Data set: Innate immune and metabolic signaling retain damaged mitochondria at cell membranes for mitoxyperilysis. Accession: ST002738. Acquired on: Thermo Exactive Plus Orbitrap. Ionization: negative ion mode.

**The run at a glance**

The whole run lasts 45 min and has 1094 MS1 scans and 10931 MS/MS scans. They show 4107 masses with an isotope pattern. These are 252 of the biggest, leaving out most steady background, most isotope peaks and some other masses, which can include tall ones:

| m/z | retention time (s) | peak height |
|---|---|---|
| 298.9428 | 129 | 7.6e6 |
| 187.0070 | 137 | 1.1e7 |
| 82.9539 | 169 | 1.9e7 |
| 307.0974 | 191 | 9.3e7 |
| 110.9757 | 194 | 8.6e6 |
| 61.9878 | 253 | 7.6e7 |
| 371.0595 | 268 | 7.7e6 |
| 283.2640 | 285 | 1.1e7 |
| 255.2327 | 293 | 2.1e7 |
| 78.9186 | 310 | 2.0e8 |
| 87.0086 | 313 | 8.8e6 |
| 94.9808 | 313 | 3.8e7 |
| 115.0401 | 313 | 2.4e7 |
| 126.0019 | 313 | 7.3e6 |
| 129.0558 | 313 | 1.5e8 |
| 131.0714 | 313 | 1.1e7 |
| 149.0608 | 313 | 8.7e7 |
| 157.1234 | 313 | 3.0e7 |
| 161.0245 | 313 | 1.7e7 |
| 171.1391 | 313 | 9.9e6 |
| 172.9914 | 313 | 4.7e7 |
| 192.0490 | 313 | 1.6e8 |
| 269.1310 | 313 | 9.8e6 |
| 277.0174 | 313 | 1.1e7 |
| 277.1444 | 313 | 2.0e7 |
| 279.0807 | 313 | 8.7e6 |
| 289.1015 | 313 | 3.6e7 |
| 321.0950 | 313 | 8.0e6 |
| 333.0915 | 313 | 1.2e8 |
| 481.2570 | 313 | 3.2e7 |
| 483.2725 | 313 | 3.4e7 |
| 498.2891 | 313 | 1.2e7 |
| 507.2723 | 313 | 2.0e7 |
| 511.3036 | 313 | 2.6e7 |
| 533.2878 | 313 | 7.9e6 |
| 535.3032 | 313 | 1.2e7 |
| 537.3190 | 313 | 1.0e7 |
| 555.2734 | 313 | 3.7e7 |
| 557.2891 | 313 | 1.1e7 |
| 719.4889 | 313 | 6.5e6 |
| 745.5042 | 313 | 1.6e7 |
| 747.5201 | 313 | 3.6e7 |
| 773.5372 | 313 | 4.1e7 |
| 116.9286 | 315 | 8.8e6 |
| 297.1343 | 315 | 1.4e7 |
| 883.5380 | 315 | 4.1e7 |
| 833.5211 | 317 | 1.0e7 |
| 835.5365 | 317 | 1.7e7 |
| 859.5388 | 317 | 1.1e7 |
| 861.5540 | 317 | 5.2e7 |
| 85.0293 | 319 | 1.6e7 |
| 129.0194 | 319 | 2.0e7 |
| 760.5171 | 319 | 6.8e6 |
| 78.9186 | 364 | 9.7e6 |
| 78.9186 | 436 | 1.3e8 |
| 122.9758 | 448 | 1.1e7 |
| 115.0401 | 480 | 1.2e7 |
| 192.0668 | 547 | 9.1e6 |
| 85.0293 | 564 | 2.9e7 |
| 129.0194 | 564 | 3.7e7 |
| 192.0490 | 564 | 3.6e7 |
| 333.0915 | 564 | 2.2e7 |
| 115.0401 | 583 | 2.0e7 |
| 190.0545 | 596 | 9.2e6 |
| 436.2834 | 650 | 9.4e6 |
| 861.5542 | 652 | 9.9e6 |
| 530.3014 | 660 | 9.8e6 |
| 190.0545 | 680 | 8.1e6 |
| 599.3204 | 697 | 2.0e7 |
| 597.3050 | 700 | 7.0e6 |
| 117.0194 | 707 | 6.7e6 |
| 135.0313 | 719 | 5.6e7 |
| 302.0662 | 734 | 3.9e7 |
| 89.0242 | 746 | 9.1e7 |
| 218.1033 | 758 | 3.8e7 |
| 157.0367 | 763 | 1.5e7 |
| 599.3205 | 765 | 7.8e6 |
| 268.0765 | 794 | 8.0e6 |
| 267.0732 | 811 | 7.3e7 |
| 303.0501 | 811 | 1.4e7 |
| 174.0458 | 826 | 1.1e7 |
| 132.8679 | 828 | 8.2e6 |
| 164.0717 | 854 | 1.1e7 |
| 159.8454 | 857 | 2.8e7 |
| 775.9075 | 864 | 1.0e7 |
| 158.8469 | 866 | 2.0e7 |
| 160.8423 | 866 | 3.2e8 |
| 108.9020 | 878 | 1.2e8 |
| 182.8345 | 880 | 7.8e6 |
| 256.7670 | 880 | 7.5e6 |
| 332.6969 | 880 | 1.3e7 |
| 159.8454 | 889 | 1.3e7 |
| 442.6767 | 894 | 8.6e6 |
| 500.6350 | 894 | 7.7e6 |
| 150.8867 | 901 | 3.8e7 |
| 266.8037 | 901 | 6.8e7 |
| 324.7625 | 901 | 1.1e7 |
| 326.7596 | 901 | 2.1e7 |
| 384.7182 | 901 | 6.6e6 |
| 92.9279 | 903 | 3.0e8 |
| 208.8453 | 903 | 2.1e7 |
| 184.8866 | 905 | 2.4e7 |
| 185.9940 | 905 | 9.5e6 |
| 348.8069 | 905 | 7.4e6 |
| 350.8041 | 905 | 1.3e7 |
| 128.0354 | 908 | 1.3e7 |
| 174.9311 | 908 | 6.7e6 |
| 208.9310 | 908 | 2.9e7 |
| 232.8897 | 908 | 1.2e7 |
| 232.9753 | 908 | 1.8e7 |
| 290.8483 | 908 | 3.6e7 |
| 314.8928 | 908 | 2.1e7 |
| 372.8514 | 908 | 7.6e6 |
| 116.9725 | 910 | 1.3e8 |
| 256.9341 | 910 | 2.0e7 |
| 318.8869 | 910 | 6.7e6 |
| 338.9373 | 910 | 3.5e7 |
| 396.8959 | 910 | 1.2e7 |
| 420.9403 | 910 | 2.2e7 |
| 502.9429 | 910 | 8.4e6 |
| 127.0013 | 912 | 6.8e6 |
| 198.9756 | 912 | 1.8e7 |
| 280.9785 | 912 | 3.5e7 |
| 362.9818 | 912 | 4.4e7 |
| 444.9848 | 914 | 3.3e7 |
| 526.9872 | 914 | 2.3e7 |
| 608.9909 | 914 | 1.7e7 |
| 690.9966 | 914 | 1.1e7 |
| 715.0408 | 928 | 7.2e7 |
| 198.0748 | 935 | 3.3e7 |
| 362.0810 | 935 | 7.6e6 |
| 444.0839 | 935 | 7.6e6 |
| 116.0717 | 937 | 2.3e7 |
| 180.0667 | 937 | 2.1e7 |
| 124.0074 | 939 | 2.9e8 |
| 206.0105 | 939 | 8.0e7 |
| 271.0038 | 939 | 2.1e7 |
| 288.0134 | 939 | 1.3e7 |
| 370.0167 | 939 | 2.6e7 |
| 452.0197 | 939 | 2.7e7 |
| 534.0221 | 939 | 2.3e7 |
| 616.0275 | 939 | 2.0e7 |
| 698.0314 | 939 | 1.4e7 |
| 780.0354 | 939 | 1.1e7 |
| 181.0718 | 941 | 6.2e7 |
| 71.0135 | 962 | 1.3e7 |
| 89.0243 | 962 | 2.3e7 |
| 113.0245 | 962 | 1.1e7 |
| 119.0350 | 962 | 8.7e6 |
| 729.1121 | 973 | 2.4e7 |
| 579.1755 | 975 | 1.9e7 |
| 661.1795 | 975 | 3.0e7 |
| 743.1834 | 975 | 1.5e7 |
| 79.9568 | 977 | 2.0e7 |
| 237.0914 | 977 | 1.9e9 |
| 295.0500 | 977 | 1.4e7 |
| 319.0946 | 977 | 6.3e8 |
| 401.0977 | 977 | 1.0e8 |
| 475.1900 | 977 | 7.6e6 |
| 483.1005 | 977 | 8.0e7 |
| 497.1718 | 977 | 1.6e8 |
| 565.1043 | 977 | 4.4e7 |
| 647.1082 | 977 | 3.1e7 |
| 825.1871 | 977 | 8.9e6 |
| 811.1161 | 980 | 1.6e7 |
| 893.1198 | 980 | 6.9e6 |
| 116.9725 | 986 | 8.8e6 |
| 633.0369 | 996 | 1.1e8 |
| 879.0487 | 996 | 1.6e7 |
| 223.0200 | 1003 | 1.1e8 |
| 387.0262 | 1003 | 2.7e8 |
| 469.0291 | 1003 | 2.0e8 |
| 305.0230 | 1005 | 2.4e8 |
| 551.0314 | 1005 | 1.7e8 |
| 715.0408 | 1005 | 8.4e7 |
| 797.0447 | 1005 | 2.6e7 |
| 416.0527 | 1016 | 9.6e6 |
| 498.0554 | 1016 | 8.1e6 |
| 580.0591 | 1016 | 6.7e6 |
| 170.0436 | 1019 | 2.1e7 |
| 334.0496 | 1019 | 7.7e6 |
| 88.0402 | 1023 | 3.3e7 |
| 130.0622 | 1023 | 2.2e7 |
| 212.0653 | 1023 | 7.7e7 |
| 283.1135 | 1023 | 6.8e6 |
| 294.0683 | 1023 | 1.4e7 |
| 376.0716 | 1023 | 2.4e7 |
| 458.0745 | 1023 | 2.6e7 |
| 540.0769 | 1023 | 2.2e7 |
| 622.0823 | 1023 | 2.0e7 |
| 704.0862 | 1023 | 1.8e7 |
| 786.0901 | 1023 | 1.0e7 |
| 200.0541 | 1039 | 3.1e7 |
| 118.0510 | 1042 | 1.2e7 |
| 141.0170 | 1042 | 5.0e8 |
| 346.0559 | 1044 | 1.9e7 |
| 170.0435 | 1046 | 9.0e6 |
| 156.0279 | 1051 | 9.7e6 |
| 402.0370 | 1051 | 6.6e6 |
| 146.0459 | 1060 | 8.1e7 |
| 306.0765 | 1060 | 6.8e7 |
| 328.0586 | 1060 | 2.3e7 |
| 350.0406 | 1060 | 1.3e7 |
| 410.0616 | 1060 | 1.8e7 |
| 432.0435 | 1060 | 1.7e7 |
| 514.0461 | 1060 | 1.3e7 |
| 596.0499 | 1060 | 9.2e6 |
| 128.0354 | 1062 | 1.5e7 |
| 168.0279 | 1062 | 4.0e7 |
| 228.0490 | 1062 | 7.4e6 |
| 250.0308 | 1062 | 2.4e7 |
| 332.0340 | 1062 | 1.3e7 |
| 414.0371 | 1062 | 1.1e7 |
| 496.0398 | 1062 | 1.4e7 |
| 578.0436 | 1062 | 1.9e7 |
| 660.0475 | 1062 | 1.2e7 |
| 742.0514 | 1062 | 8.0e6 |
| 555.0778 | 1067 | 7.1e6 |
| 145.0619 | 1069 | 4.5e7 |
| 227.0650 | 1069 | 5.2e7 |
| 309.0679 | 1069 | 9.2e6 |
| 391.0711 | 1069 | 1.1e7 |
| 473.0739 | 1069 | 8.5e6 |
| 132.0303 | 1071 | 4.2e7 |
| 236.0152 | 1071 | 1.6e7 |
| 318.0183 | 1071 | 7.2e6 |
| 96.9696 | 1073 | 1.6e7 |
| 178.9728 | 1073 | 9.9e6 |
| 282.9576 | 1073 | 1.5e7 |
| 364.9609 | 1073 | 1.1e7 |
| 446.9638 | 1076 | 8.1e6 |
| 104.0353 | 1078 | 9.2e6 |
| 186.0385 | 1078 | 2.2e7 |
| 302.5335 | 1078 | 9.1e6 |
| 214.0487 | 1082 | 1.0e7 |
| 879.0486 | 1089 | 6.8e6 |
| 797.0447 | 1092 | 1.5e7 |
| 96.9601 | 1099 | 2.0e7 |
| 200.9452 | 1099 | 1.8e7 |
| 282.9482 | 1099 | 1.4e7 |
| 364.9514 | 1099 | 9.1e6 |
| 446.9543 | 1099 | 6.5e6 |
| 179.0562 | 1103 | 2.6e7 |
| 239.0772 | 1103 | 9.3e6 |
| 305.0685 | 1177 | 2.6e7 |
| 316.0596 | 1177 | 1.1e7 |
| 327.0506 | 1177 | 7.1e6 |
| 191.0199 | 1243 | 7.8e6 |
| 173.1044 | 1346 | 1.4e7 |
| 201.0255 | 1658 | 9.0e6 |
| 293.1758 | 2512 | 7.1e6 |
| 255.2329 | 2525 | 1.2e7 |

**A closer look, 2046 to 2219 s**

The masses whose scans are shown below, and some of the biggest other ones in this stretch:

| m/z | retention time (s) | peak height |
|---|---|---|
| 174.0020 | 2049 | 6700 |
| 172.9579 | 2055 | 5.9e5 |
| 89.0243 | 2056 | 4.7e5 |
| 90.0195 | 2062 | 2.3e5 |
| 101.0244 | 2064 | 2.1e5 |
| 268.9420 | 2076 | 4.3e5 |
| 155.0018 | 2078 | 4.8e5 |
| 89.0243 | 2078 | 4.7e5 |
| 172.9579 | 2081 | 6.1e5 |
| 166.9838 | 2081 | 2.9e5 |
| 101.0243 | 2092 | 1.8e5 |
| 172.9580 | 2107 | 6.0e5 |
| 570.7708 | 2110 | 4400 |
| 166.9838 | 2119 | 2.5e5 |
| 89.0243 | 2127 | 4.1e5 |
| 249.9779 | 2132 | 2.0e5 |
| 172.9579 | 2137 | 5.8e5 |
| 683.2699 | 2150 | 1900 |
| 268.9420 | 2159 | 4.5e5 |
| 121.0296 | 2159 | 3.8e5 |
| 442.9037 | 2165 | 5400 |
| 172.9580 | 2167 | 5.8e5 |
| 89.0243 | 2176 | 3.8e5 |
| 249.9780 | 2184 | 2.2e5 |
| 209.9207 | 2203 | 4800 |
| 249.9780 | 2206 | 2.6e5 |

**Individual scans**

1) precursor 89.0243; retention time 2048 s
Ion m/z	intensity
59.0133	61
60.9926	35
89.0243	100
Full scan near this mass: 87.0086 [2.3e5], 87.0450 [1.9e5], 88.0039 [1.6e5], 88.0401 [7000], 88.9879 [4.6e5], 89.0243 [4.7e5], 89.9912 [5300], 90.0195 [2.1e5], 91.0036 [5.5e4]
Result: Precursor loses C2H4 to 60.9926, CH2O to 59.0133. Ion C3H5O3-, likely [M-H]- of C3H6O3; structure open. (p = 0.86).
Chance of each structure for C3H6O3 [M-H]-:
- 3-hydroxypropionic acid, O=C(O)CCO, p=23%
- Dihydroxyacetone, O=C(CO)CO, p=6%
- monoethyl carbonate, CCOC(=O)O, p=5%
- oxetane-2,2-diol, OC1(O)CCO1, p=5%
- other, p=61%

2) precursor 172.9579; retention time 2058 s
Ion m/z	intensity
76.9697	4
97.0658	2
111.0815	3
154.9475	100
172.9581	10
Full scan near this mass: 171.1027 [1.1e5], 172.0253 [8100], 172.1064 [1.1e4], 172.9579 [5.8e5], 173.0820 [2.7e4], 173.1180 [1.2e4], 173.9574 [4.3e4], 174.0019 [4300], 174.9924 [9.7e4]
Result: Reads as inorganic or metal-containing ion. (p = 0.80)

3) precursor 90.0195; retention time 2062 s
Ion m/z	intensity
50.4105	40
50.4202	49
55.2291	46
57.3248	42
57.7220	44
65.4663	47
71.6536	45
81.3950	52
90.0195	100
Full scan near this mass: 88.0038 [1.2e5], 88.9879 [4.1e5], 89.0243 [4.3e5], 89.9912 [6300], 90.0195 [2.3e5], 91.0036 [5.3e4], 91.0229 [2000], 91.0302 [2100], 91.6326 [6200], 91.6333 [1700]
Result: Best ion formula, uncertain: C2H4NO3-. A better scan would help confirm this. Much of the strong signal is not assigned to this ion.

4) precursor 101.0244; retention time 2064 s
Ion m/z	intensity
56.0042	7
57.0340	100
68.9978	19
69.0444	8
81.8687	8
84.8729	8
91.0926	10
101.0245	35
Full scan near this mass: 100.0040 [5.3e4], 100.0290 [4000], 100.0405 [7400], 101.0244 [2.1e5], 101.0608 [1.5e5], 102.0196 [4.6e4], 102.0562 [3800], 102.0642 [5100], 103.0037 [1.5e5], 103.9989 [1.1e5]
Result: Composition C4H5O3-; not identified further. (p = 1.00)

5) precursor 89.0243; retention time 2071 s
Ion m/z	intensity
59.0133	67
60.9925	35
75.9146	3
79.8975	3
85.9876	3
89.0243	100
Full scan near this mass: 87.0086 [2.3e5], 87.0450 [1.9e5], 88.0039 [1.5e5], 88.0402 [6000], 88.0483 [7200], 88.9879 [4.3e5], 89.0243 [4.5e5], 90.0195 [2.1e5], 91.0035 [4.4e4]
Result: Precursor loses C2H4 to 60.9925, CH2O to 59.0133. Ion C3H5O3-, likely [M-H]- of C3H6O3; structure open. (p = 0.89).
Chance of each structure for C3H6O3 [M-H]-:
- 3-hydroxypropionic acid, O=C(O)CCO, p=49%
- Dihydroxyacetone, O=C(CO)CO, p=14%
- oxetane-2,2-diol, OC1(O)CCO1, p=3%
- other, p=34%

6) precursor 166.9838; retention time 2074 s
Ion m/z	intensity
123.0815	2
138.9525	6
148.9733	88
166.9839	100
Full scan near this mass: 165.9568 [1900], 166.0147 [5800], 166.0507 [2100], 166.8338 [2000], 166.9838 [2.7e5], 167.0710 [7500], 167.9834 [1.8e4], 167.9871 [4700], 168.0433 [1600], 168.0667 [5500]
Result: Reads as inorganic or metal-containing ion. A better scan would help confirm this. (p = 0.78)

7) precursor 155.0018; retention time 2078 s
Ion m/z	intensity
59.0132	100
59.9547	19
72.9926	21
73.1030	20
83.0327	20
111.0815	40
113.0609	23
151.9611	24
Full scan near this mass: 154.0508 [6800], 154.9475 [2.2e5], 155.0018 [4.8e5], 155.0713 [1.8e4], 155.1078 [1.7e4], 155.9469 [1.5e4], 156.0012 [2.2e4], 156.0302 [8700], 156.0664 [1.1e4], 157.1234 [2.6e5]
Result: No confident formula. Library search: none.

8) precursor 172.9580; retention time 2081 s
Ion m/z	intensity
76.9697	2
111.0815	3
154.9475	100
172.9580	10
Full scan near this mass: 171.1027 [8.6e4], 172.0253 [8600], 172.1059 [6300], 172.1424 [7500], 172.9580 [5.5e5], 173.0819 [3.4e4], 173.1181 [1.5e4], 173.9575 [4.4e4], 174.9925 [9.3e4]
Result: Reads as inorganic or metal-containing ion. (p = 0.80)

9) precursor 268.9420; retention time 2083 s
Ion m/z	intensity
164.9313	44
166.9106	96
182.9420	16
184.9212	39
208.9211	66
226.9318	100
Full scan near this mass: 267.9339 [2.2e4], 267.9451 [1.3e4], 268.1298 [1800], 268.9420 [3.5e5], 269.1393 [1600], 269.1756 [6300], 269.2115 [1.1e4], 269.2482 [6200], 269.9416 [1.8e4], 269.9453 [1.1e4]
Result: Reads as inorganic or metal-containing ion. (p = 0.80)

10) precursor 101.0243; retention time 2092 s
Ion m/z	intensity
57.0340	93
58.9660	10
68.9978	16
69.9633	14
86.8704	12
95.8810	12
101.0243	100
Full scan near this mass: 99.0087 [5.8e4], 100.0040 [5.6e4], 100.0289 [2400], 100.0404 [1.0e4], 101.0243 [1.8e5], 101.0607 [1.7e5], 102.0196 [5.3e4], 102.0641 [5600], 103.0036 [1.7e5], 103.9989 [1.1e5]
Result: Composition C4H5O3-; not identified further. (p = 0.96)

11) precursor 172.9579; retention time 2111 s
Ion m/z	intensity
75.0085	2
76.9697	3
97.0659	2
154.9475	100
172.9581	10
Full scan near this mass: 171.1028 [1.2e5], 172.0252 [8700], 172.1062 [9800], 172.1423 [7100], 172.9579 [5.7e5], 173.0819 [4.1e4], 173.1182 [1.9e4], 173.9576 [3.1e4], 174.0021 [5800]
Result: Reads as inorganic or metal-containing ion. (p = 0.80)

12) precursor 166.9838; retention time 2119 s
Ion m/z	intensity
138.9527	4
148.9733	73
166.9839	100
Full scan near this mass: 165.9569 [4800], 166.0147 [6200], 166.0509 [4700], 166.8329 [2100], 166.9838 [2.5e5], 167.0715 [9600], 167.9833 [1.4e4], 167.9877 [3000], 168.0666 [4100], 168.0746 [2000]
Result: Reads as iron adduct ion (FeC3H11O2S-). (p = 0.82)

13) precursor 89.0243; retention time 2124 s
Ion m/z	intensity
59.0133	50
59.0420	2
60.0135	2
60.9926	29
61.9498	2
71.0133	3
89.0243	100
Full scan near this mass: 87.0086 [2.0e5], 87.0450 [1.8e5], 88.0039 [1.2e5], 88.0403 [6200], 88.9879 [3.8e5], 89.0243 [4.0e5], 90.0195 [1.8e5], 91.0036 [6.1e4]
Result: Precursor loses C2H4 to 60.9926, CH2O to 59.0133. Ion C3H5O3-, likely [M-H]- of C3H6O3; structure open. (p = 0.89).
Chance of each structure for C3H6O3 [M-H]-:
- 3-hydroxypropionic acid, O=C(O)CCO, p=49%
- Dihydroxyacetone, O=C(CO)CO, p=14%
- oxetane-2,2-diol, OC1(O)CCO1, p=3%
- other, p=34%

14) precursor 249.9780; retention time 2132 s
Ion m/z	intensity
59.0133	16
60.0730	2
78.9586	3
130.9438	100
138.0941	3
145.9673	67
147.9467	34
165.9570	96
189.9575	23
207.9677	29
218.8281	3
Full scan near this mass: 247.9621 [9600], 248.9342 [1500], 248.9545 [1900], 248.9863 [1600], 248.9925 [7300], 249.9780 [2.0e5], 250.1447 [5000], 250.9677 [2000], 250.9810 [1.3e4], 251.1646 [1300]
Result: Reads as inorganic or metal-containing ion. (p = 0.80)

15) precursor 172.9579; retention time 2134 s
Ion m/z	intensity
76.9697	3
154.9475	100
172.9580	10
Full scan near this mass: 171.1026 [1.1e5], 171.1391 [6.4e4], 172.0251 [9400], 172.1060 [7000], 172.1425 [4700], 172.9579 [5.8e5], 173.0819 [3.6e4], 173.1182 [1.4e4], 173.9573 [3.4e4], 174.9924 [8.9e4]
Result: Reads as inorganic or metal-containing ion. (p = 0.80)

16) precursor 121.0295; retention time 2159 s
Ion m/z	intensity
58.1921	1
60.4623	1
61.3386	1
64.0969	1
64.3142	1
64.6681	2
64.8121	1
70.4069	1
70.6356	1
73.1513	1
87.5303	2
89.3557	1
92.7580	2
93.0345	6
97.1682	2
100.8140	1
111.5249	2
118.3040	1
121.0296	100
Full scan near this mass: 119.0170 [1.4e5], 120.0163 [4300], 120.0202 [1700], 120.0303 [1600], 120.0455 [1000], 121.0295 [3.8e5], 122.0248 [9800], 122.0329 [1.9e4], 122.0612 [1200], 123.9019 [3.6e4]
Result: Precursor loses CO to 93.0345. Composition C7H5O2-; not identified further. A better scan would help confirm this.

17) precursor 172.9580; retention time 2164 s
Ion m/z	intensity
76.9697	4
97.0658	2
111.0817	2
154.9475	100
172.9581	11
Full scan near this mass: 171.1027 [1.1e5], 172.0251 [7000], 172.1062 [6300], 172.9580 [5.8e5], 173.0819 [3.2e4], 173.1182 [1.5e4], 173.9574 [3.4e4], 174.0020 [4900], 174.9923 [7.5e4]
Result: Reads as inorganic or metal-containing ion. (p = 0.80)

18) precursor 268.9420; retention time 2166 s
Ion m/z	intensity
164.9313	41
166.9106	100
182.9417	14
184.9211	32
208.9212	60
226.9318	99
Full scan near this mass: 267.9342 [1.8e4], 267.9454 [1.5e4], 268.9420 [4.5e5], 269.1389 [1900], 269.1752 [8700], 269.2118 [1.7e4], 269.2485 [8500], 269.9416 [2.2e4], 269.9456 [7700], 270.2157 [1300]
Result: Reads as inorganic or metal-containing ion. (p = 0.80)

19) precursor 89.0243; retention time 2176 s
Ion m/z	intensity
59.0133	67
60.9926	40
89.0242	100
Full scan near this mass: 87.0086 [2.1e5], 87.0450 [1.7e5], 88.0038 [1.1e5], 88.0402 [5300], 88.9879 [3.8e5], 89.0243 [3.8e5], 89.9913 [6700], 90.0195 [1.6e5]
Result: Precursor loses C2H4 to 60.9926, CH2O to 59.0133. Ion C3H5O3-, likely [M-H]- of C3H6O3; structure open. (p = 0.86) The spectrum may be mixed.
Chance of each structure for C3H6O3 [M-H]-:
- 3-hydroxypropionic acid, O=C(O)CCO, p=23%
- Dihydroxyacetone, O=C(CO)CO, p=6%
- monoethyl carbonate, CCOC(=O)O, p=5%
- oxetane-2,2-diol, OC1(O)CCO1, p=5%
- other, p=61%

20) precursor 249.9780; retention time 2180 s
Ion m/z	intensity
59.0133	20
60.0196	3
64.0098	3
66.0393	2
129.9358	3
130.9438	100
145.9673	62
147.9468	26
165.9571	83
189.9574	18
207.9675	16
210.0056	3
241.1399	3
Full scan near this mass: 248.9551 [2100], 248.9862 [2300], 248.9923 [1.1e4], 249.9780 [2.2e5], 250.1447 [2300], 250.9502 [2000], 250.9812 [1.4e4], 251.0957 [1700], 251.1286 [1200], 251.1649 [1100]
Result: Reads as inorganic or metal-containing ion. (p = 0.80)

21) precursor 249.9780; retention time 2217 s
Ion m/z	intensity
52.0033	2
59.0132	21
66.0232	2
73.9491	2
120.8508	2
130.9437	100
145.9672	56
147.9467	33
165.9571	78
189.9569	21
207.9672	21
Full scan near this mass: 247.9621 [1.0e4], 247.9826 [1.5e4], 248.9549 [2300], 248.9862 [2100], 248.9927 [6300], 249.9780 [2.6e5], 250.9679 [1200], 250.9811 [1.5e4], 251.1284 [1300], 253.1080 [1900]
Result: Reads as inorganic or metal-containing ion. (p = 0.80)

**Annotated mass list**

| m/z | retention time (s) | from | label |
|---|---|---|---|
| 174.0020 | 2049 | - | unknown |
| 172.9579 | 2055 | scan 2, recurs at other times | probably an inorganic or metal-containing ion (perhaps background, or a peak's tail) |
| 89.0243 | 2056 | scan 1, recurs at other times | probably C3H6O3 [M-H]- (perhaps background, or a peak's tail) |
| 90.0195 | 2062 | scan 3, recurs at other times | tentatively C2H4NO3- (the spectrum may be mixed) (perhaps background, or a peak's tail) |
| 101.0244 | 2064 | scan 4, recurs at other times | C4H5O3- (perhaps background, or a peak's tail) |
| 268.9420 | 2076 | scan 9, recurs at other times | probably an inorganic or metal-containing ion (perhaps background, or a peak's tail) |
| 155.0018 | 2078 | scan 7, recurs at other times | unknown (perhaps background, or a peak's tail) |
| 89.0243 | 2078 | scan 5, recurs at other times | probably C3H6O3 [M-H]- (perhaps background, or a peak's tail) |
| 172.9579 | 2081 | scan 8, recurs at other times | probably an inorganic or metal-containing ion (perhaps background, or a peak's tail) |
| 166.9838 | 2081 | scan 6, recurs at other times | probably an inorganic or metal-containing ion (perhaps background, or a peak's tail) |
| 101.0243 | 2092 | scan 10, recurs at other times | C4H5O3- (perhaps background, or a peak's tail) |
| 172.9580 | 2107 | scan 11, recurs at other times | probably an inorganic or metal-containing ion (perhaps background, or a peak's tail) |
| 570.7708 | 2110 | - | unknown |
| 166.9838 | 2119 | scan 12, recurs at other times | probably an iron adduct ion (perhaps background, or a peak's tail) |
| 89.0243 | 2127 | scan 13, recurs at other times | probably C3H6O3 [M-H]- (perhaps background, or a peak's tail) |
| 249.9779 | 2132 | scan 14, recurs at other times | probably an inorganic or metal-containing ion (perhaps background, or a peak's tail) |
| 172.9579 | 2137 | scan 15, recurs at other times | probably an inorganic or metal-containing ion (perhaps background, or a peak's tail) |
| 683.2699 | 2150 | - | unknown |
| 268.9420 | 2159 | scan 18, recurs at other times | probably an inorganic or metal-containing ion (perhaps background, or a peak's tail) |
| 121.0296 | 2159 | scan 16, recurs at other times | probably C7H5O2- (perhaps background, or a peak's tail) |
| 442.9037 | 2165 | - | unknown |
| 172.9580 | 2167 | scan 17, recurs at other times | probably an inorganic or metal-containing ion (perhaps background, or a peak's tail) |
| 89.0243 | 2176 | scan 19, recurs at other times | probably C3H6O3 [M-H]- (the spectrum may be mixed) (perhaps background, or a peak's tail) |
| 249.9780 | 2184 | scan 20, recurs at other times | probably an inorganic or metal-containing ion (perhaps background, or a peak's tail) |
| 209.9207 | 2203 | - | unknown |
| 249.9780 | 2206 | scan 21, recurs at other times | probably an inorganic or metal-containing ion (perhaps background, or a peak's tail) |